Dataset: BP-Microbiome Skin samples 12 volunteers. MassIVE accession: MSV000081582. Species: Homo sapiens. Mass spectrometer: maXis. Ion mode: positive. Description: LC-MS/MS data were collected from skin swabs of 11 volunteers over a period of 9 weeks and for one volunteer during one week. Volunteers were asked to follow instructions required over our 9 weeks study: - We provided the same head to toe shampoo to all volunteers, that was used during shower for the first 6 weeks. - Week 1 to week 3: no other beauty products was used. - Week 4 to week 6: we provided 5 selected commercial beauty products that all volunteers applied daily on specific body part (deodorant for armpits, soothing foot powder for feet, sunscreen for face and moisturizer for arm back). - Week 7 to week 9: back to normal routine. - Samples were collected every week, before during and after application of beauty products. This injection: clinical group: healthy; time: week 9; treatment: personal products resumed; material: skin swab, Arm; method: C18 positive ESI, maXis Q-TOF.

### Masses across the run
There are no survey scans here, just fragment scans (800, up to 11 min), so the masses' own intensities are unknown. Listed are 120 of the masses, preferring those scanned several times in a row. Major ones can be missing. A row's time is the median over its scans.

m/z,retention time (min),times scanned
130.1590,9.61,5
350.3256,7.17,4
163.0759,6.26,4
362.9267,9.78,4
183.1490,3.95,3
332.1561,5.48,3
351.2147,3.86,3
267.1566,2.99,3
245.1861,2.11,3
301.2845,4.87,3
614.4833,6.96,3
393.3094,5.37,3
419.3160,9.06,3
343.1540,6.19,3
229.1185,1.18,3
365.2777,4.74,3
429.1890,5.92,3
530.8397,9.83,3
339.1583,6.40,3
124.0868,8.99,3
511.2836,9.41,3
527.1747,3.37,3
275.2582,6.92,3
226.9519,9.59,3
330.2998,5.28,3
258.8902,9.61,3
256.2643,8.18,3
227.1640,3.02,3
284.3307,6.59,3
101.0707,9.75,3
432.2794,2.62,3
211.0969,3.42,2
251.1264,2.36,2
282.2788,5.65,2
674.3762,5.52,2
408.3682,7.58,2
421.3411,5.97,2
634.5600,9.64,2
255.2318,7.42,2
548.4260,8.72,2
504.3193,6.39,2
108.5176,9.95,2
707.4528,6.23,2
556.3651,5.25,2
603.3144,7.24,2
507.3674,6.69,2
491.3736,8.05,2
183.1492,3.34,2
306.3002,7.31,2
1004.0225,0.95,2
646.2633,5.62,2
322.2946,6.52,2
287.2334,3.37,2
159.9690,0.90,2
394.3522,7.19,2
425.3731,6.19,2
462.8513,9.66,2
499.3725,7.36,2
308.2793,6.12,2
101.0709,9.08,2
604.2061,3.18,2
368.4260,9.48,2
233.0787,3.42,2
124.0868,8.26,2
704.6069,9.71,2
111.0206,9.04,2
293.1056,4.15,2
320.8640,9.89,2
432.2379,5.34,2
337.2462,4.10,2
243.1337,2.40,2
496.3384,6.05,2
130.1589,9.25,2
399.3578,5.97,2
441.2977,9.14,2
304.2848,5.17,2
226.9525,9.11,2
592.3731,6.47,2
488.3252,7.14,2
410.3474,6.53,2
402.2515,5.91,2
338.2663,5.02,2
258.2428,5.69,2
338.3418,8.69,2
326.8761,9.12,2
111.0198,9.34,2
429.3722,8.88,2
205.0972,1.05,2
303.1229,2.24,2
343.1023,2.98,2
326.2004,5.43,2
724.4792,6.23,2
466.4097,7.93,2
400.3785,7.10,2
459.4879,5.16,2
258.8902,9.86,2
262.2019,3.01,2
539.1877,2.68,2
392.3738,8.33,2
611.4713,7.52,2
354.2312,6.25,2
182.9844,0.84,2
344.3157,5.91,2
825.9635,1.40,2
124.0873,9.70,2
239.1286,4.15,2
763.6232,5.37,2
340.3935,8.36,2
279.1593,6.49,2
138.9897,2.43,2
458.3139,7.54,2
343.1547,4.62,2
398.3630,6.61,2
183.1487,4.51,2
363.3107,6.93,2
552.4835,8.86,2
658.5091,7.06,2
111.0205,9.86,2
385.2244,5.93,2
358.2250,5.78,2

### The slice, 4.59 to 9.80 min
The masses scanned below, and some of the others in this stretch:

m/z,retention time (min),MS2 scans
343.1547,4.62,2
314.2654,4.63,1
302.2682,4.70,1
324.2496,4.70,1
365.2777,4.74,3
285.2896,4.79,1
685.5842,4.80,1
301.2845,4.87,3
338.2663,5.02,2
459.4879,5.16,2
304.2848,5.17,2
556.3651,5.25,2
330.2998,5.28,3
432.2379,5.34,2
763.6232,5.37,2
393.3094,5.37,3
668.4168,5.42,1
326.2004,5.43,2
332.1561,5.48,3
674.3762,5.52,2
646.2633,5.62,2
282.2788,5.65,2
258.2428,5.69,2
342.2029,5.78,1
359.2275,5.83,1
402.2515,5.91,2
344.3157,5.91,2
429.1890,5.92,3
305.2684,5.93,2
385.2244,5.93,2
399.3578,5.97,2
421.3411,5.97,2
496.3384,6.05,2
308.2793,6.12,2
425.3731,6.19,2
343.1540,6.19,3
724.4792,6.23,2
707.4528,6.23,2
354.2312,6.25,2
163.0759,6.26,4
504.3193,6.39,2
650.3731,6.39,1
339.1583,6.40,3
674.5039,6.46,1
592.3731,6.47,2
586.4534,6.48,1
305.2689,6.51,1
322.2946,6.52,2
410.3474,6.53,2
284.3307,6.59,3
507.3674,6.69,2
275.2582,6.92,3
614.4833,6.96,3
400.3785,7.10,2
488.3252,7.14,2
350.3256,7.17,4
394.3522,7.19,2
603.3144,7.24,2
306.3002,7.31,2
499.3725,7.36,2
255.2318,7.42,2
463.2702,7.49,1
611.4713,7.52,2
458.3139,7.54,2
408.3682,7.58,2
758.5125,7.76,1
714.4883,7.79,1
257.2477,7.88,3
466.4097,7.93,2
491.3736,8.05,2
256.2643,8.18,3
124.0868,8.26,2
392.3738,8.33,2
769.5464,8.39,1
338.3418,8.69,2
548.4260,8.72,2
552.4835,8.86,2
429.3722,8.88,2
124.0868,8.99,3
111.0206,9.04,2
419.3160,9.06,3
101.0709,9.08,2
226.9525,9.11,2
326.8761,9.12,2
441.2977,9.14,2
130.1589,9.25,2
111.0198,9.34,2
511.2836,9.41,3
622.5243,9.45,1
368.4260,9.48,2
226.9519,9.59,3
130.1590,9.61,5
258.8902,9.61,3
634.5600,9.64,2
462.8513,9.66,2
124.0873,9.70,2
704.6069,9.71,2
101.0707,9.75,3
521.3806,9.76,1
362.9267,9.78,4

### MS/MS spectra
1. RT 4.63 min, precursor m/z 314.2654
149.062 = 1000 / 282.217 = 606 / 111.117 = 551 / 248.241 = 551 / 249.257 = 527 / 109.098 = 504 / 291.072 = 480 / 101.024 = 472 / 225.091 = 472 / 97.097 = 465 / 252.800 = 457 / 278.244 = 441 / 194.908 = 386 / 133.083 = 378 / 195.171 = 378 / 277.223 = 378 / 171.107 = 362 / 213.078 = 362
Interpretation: Neutral losses: 2 H2O to 278.244. By mass alone: 111.117 C8H15+.

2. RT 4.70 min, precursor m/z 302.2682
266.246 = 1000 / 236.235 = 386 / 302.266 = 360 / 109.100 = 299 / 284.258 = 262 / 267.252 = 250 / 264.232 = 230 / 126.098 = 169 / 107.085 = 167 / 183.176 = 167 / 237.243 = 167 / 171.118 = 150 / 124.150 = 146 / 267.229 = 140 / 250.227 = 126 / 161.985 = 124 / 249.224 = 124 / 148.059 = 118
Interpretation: Ion formula probably C17H36NO3+. Confidence 0.80.
Peak assignments: 302.266: C17H36NO3+ (precursor); 284.258: C17H34NO2+ loss of H2O; 266.246: C17H32NO+ loss of 2 H2O; 236.235: C16H30N+; 183.176: C12H23O+ loss of C5H13NO2; 109.100: C8H13+; 107.085: C8H11+
Structure candidates, most likely first: 2-dodecyl-5-(hydroxymethyl)pyrrolidine-3,4-diol, CCCCCCCCCCCCC1NC(CO)C(O)C1O as [M+H]+ (0.06); 12-(2,3-Dihydroxycyclopentyl)-2-dodecanone, CC(=O)CCCCCCCCCCC1CCC(O)C1O as [M+NH4]+ (0.04); other (0.90)

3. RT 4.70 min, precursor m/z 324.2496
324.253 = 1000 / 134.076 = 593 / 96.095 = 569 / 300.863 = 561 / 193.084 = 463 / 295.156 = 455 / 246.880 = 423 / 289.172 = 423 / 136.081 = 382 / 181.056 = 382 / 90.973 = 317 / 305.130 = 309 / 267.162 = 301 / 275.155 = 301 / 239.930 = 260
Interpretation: Ion formula probably C17H35NNaO3+. Another ion of the same compound would help confirm this. Much of the strong signal is not assigned to this ion.

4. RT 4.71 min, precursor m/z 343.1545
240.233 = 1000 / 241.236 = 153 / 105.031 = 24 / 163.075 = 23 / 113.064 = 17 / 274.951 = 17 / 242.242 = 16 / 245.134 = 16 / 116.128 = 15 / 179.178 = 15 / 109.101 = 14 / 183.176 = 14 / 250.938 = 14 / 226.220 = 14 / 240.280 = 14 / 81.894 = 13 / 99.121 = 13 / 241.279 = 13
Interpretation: Ion formula probably C20H23O5+. Much of the strong signal is not assigned to this ion.

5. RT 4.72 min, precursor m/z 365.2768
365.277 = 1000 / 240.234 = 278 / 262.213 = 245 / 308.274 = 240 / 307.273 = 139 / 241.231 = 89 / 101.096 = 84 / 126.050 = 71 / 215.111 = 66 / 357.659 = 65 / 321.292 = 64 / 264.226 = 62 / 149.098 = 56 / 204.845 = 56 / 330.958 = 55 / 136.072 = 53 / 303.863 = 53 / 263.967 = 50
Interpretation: Lauramidopropyl betaine, CCCCCCCCCCCC(=O)NCCC[N+](C)(C)CC(=O)[O-] or a close isomer (C19H38N2O3, [M+Na]+).

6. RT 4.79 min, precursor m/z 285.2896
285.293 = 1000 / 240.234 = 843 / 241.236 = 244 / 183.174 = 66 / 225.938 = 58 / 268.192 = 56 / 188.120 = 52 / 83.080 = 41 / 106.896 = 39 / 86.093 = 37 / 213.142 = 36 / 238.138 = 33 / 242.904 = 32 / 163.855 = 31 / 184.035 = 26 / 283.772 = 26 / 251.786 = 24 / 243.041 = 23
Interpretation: Ion C17H37N2O+, likely [M+H]+ of C17H36N2O; structure open. This scan alone may not settle the call. Confidence 0.89.
Peak assignments: 285.293: C17H37N2O+ (precursor); 240.234: C15H30NO+ loss of C2H7N; 183.174: C12H23O+ loss of C5H14N2
Structure candidates for C17H36N2O [M+H]+, most likely first: N-[2-(dimethylamino)ethyl]tridecanamide, CCCCCCCCCCCCC(=O)NCCN(C)C (0.11); N-[3-(Dimethylamino)propyl]dodecanamide, CCCCCCCCCCCC(=O)NCCCN(C)C (0.07); N-[3-(ethylamino)propyl]dodecanamide, CCCCCCCCCCCC(=O)NCCCNCC (0.06); N-[2-(ethylamino)ethyl]tridecanamide, CCCCCCCCCCCCC(=O)NCCNCC (0.03); other (0.73)

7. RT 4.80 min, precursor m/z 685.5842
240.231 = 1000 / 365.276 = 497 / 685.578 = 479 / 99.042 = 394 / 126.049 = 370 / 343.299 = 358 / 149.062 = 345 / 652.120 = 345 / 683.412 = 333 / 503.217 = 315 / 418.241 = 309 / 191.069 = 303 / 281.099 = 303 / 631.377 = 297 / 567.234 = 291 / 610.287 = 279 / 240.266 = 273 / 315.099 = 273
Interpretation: Elutes with scan 5, and the two masses fit one molecule, C19H38N2O3, as [M+Na]+ there and [2M+H]+ here. That would make the ion C38H77N4O6+.

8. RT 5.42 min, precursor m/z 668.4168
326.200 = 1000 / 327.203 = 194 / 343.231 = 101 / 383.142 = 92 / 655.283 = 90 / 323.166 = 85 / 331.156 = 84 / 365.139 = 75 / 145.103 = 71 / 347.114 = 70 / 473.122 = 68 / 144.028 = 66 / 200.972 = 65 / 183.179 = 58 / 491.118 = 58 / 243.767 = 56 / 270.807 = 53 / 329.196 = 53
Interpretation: Formula candidates: C36H62NO8S+ 0.12.

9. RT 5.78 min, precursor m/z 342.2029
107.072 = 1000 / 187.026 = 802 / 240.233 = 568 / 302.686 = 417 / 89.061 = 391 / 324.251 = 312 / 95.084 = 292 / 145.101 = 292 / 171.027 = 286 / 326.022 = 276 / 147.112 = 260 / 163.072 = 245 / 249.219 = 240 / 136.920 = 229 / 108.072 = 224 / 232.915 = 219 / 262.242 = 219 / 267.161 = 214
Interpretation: By mass alone: 147.112 C6H15N2O2+, 89.061 C4H9O2+. Possible markers: 89.061 (polyethylene glycol unit).

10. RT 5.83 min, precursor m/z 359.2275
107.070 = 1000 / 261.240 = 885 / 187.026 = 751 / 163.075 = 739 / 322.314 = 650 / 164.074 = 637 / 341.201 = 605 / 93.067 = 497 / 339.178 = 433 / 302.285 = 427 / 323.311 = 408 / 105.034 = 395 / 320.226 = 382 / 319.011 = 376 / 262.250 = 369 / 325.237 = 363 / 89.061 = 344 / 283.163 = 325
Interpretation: By mass alone: 107.070 C4H11O3+, 89.061 C4H9O2+. Possible markers: 89.061 (polyethylene glycol unit).

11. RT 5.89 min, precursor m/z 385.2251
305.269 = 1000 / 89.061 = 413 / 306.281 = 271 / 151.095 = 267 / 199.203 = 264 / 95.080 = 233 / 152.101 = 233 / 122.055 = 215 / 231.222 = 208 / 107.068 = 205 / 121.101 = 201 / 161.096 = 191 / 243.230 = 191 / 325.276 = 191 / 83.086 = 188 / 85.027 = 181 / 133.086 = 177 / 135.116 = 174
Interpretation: The ion is C17H37O7S+. This scan alone may not settle the call.

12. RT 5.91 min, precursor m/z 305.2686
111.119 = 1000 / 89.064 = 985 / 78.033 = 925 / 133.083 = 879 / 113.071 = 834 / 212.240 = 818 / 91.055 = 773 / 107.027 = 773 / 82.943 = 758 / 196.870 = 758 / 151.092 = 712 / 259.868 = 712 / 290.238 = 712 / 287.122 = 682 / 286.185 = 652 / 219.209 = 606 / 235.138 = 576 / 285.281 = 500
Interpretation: Ion formula probably C17H37O4+. This scan alone may not settle the call. Much of the strong signal is not assigned to this ion.

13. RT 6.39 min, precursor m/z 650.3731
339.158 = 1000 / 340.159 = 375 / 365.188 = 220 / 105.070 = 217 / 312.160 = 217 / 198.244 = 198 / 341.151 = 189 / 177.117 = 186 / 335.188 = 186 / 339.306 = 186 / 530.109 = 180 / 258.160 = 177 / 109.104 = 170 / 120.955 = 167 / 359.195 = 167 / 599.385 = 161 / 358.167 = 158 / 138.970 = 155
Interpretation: By mass alone: 105.070 C8H9+.

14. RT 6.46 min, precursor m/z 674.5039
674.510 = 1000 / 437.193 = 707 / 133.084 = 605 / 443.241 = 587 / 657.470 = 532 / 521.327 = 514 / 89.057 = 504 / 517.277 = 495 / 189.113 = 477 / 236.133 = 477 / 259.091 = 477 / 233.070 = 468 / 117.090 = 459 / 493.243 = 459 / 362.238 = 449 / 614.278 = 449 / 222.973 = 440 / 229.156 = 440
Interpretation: Ion formula probably C33H72NO12+. This spectrum alone may not be enough to confirm it. Much of the strong signal is not assigned to this ion.

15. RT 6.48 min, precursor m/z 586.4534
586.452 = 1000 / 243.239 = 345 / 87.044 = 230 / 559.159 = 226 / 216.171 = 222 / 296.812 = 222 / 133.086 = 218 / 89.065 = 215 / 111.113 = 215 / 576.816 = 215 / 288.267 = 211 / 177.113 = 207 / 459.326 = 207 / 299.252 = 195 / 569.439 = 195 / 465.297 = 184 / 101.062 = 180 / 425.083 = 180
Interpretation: Ion formula probably C29H64NO10+. This spectrum alone may not be enough to confirm it. Much of the strong signal is not assigned to this ion.

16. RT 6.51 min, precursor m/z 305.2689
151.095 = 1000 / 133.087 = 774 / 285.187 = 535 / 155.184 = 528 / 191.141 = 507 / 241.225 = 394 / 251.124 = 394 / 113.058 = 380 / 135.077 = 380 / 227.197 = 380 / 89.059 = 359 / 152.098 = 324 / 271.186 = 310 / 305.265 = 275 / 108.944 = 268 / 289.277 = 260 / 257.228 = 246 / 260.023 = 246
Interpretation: Ion formula probably C17H37O4+. This scan alone may not settle the call. Much of the strong signal is not assigned to this ion.

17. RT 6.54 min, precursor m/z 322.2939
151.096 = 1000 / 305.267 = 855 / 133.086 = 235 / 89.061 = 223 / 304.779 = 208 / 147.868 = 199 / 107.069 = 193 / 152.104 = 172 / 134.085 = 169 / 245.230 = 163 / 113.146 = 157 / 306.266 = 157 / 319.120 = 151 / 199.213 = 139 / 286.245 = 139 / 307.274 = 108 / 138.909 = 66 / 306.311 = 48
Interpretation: [M+NH4]+ of C17H36O4; a weak lead is 2-[2-(2-undecoxyethoxy)ethoxy]ethanol, CCCCCCCCCCCOCCOCCOCCO or something close to it. Confidence 0.64.
Peak assignments: 306.266: C16H36NO4+ loss of CH4; 305.267: C17H37O4+ loss of NH3; 151.096: C6H15O4+ loss of C11H25N; 107.069: C4H11O3+

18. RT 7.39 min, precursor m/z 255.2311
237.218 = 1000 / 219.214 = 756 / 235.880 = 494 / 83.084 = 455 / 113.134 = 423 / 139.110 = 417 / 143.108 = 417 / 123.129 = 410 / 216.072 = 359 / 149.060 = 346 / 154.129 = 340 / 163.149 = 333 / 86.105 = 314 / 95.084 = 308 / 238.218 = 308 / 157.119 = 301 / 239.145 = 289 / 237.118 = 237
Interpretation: Ion C16H31O2+, likely [M+H]+ of C16H30O2; structure open.

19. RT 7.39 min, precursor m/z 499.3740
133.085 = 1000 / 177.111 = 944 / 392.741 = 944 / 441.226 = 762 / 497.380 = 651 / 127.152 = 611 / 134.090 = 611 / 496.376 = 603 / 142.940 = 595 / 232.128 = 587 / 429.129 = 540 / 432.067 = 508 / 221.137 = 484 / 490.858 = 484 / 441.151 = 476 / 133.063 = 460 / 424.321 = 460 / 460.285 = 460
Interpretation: Ion formula probably C27H51N2O6+. This spectrum alone may not be enough to confirm it. Much of the strong signal is not assigned to this ion.

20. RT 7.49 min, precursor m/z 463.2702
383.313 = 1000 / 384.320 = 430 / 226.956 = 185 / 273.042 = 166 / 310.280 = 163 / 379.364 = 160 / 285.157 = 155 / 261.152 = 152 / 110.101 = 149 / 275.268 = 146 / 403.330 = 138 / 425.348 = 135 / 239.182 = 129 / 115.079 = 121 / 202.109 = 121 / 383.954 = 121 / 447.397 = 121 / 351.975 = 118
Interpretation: Ion formula probably C21H44NaO7S+. Much of the strong signal is not assigned to this ion.

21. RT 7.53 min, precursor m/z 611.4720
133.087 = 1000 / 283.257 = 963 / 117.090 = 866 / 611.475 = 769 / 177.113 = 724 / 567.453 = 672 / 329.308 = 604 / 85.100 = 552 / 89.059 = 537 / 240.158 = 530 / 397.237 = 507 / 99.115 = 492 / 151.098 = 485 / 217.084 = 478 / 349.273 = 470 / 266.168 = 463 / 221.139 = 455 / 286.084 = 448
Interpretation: Ion formula probably C32H67O10+.

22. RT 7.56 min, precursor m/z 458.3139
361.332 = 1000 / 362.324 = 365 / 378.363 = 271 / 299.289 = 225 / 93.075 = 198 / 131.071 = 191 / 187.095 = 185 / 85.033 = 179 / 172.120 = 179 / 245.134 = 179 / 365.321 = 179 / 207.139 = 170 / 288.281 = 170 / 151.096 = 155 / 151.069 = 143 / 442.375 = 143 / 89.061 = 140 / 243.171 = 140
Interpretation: By mass alone: 89.061 C4H9O2+.

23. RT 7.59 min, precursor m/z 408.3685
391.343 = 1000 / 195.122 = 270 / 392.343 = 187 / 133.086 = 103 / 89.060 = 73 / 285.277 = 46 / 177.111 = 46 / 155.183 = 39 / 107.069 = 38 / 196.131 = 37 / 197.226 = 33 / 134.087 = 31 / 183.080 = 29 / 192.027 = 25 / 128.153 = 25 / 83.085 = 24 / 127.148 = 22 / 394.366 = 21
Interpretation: [M+NH4]+ of C22H46O5; a weak lead is 2-[2-[2-(2-tetradecoxyethoxy)ethoxy]ethoxy]ethanol, CCCCCCCCCCCCCCOCCOCCOCCOCCO or something close to it. Confidence 0.60. Likely class: Organooxygen compounds.
Peak assignments: 391.343: C22H47O5+ loss of NH3; 195.122: C8H19O5+

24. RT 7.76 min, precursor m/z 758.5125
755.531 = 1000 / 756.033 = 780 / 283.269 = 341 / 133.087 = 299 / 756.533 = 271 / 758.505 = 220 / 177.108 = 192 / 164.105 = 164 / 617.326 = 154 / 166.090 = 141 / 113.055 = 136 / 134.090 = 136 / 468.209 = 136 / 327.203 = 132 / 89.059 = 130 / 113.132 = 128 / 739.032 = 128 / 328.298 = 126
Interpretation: By mass alone: 113.132 C8H17+, 89.059 C4H9O2+.

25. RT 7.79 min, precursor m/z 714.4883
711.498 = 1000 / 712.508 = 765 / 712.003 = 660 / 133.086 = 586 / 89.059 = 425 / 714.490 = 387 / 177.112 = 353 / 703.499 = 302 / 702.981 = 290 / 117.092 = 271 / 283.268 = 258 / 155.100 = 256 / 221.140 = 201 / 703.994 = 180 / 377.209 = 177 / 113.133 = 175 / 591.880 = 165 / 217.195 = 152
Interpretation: By mass alone: 113.133 C8H17+, 89.059 C4H9O2+. Possible markers: 89.059 (polyethylene glycol unit).

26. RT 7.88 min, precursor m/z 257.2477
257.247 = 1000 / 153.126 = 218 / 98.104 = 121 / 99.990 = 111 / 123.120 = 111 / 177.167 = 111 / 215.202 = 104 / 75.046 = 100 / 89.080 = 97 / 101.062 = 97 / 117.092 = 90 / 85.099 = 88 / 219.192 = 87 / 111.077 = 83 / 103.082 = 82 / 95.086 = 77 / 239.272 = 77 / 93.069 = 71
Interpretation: Ion formula probably C16H33O2+.

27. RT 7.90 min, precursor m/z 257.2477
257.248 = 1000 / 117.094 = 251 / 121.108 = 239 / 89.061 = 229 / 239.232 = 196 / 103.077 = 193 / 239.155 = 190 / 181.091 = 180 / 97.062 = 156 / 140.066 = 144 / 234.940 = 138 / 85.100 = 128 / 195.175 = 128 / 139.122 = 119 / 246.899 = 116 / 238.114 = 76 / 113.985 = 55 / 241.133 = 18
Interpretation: Ion formula probably C16H33O2+. This scan alone may not settle the call.

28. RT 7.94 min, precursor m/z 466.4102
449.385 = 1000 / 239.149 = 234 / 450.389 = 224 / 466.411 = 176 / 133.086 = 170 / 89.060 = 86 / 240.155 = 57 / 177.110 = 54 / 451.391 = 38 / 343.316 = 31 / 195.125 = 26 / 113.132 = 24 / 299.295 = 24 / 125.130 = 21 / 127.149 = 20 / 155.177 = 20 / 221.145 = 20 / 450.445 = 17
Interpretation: [M+NH4]+ of C25H52O6; a weak lead is CCCCCCCCCCCCCCCOCCOCCOCCOCCOCCO or something close to it. Confidence 0.57.
Peak assignments: 466.411: C25H56NO6+ (precursor); 449.385: C25H53O6+ loss of NH3; 239.149: C10H23O6+

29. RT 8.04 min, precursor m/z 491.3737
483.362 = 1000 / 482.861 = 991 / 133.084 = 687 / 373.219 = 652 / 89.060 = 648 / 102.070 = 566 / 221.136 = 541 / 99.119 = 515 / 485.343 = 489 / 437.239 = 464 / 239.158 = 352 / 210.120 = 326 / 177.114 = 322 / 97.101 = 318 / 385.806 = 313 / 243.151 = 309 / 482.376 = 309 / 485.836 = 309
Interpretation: Ion formula probably C30H51O5+. This scan alone may not settle the call. Much of the strong signal is not assigned to this ion.

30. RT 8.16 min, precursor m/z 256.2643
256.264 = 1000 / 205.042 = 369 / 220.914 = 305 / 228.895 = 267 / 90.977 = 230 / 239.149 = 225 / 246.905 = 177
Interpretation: Ion formula probably C16H34NO+. This scan alone may not settle the call.

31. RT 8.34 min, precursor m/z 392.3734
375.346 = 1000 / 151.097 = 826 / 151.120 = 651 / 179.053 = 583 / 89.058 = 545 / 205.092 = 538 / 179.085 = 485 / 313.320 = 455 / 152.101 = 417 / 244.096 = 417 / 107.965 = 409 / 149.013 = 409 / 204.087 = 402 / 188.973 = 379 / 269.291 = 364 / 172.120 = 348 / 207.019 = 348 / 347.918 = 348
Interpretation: Ion formula probably C22H50NO4+. This scan alone may not settle the call. Much of the strong signal is not assigned to this ion.

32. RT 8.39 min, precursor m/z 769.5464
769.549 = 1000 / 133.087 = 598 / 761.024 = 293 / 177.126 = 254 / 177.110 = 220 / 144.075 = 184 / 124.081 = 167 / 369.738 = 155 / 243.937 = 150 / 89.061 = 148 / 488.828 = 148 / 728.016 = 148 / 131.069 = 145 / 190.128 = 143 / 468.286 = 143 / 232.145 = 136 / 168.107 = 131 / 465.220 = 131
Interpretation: By mass alone: 144.075 C5H10N3O2+, 89.061 C4H9O2+. Possible markers: 89.061 (polyethylene glycol unit).

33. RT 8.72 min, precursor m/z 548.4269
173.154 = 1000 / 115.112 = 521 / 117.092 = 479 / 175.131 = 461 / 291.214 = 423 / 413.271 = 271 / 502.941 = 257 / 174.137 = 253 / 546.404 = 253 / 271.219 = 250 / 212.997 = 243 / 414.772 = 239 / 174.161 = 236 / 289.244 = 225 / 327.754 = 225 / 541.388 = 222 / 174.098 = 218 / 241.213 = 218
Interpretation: By mass alone: 174.161 C8H20N3O+.

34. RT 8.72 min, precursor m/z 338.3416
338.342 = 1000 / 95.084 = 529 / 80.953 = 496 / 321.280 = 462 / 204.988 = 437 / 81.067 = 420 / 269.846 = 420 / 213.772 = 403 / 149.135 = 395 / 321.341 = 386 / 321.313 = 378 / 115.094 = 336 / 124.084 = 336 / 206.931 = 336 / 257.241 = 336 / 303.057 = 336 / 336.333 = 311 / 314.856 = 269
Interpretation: Ion formula probably C22H44NO+. This scan alone may not settle the call. Much of the strong signal is not assigned to this ion.

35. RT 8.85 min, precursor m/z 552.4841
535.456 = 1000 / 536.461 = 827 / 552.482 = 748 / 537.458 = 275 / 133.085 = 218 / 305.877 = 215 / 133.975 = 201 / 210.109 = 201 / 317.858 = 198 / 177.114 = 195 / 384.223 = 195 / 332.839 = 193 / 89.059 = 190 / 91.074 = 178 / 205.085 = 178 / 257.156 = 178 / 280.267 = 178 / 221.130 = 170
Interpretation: Ion formula probably C30H66NO7+. This scan alone may not settle the call.

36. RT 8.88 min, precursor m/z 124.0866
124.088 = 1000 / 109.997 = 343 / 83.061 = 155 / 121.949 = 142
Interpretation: Ion formula probably C6H10N3+. This scan alone may not settle the call.

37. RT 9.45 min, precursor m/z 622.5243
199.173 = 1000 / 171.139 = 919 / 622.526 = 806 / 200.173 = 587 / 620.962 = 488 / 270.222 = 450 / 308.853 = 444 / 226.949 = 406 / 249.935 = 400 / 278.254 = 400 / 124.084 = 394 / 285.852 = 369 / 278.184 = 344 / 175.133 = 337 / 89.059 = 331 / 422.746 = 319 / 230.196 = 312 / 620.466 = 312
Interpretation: By mass alone: 89.059 C4H9O2+. Possible markers: 89.059 (polyethylene glycol unit).

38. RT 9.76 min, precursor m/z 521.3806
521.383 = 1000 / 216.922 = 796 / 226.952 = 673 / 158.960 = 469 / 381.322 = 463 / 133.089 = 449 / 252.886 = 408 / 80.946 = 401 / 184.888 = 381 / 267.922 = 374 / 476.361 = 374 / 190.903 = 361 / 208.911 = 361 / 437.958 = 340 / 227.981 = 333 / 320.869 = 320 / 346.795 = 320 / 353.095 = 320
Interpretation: Ion formula probably C29H54NaO6+. Another ion of the same compound would help confirm this. Much of the strong signal is not assigned to this ion.

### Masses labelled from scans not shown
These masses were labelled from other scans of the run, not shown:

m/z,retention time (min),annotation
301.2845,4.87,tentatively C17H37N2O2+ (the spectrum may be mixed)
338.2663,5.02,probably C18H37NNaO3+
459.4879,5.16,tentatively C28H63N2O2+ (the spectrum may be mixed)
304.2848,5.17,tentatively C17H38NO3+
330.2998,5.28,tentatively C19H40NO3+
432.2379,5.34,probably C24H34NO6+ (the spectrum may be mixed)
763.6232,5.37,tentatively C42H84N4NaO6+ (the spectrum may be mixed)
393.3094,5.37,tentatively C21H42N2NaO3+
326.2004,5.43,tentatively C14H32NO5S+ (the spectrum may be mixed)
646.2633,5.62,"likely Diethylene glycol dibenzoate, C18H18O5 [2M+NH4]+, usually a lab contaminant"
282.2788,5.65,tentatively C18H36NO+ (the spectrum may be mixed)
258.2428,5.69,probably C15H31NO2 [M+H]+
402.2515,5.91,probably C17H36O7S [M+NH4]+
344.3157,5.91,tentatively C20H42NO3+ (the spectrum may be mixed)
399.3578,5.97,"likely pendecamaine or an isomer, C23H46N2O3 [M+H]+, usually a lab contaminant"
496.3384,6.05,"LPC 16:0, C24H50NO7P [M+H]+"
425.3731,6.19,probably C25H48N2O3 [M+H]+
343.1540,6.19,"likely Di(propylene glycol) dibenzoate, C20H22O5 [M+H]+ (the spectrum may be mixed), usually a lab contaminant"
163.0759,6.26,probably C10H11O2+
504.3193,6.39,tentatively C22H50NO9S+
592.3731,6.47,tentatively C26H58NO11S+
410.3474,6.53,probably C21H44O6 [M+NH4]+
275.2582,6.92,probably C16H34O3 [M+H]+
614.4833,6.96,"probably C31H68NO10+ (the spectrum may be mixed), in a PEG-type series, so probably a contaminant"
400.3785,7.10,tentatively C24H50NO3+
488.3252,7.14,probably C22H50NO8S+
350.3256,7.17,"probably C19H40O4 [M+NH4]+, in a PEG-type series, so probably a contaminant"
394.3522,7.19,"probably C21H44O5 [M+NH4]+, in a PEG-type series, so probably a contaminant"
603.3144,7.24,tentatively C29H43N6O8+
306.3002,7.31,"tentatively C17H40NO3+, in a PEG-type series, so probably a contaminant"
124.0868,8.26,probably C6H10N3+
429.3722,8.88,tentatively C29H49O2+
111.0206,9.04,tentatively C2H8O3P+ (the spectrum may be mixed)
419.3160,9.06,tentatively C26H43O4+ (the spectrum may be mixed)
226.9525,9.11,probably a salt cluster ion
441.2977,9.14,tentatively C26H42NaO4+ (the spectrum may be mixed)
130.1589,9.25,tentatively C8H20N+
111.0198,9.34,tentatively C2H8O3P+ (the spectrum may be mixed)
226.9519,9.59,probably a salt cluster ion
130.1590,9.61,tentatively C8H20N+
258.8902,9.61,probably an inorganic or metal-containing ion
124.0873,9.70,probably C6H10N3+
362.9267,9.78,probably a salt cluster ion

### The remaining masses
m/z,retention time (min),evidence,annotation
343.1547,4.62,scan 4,tentatively C20H23O5+ (the spectrum may be mixed)
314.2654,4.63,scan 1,no label
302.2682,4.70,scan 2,tentatively C17H36NO3+
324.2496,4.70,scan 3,tentatively C17H35NNaO3+ (the spectrum may be mixed)
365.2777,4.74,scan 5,"likely Lauramidopropyl betaine or an isomer, C19H38N2O3 [M+Na]+, usually a lab contaminant"
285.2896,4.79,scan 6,probably C17H36N2O [M+H]+
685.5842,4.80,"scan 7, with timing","probably [2M+H]+ of the molecule that gives 365.2777 (likely Lauramidopropyl betaine or an isomer), usually a lab contaminant"
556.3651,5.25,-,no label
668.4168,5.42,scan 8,no label
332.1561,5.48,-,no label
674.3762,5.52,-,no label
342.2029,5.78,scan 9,no label
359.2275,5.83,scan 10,no label
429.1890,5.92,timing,probably [M+2Na-H]+ of the molecule that gives 402.2515 (C17H36O7S)
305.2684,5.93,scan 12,tentatively C17H37O4+ (the spectrum may be mixed)
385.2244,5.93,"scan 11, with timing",probably [M+H]+ of the molecule that gives 402.2515 (C17H36O7S)
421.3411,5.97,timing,"probably [M+Na]+ of the molecule that gives 399.3578 (likely pendecamaine or an isomer), usually a lab contaminant"
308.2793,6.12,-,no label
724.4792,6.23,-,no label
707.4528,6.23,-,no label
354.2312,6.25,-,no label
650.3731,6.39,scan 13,no label
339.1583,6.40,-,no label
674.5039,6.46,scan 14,tentatively C33H72NO12+ (the spectrum may be mixed)
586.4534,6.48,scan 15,tentatively C29H64NO10+ (the spectrum may be mixed)
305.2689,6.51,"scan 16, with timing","probably [M+H]+ of the molecule that gives 322.2946 (tentatively 2-[2-(2-undecoxyethoxy)ethoxy]ethanol or an isomer), usually a lab contaminant"
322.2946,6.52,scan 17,"tentatively 2-[2-(2-undecoxyethoxy)ethoxy]ethanol or an isomer, C17H36O4 [M+NH4]+, usually a lab contaminant"
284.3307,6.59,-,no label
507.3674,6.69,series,"probably an ethoxylated polymer, in a series with steps of C2H4O"
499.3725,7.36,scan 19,tentatively C27H51N2O6+ (the spectrum may be mixed)
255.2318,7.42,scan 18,probably C16H30O2 [M+H]+
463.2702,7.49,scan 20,tentatively C21H44NaO7S+ (the spectrum may be mixed)
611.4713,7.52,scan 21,tentatively C32H67O10+
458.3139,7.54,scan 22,no label
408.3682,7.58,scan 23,"tentatively 2-[2-[2-(2-tetradecoxyethoxy)ethoxy]ethoxy]ethanol or an isomer, C22H46O5 [M+NH4]+, usually a lab contaminant"
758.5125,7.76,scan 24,no label
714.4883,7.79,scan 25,no label
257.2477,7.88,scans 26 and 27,tentatively C16H33O2+
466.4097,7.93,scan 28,"tentatively CCCCCCCCCCCCCCCOCCOCCOCCOCCOCCO or an isomer, C25H52O6 [M+NH4]+, usually a lab contaminant"
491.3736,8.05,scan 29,tentatively C30H51O5+ (the spectrum may be mixed)
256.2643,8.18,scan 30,tentatively C16H34NO+
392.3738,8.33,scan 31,tentatively C22H50NO4+ (the spectrum may be mixed)
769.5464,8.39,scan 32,no label
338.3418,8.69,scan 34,tentatively C22H44NO+ (the spectrum may be mixed)
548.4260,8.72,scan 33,no label
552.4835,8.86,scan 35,tentatively C30H66NO7+
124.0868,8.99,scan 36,tentatively C6H10N3+
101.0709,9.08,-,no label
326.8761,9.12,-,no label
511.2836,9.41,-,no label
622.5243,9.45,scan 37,no label
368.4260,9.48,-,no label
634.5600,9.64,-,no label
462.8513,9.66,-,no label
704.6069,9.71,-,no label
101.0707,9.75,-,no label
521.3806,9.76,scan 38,tentatively C29H54NaO6+ (the spectrum may be mixed)

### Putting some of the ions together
- At 4.74 min, 2 masses probably come from one molecule, likely Lauramidopropyl betaine or an isomer (C19H38N2O3), usually a lab contaminant: 365.2777 [M+Na]+ and 685.5842 [2M+H]+.
- At 5.91 min, 3 masses probably come from one molecule, C17H36O7S: 402.2515 [M+NH4]+, 385.2244 [M+H]+ and 429.1890 [M+2Na-H]+.
- At 5.97 min, 2 masses probably come from one molecule, likely pendecamaine or an isomer (C23H46N2O3), usually a lab contaminant: 399.3578 [M+H]+ and 421.3411 [M+Na]+.
- At 6.52 min, 2 masses probably come from one molecule, tentatively 2-[2-(2-undecoxyethoxy)ethoxy]ethanol or an isomer (C17H36O4), usually a lab contaminant: 322.2946 [M+NH4]+ and 305.2689 [M+H]+.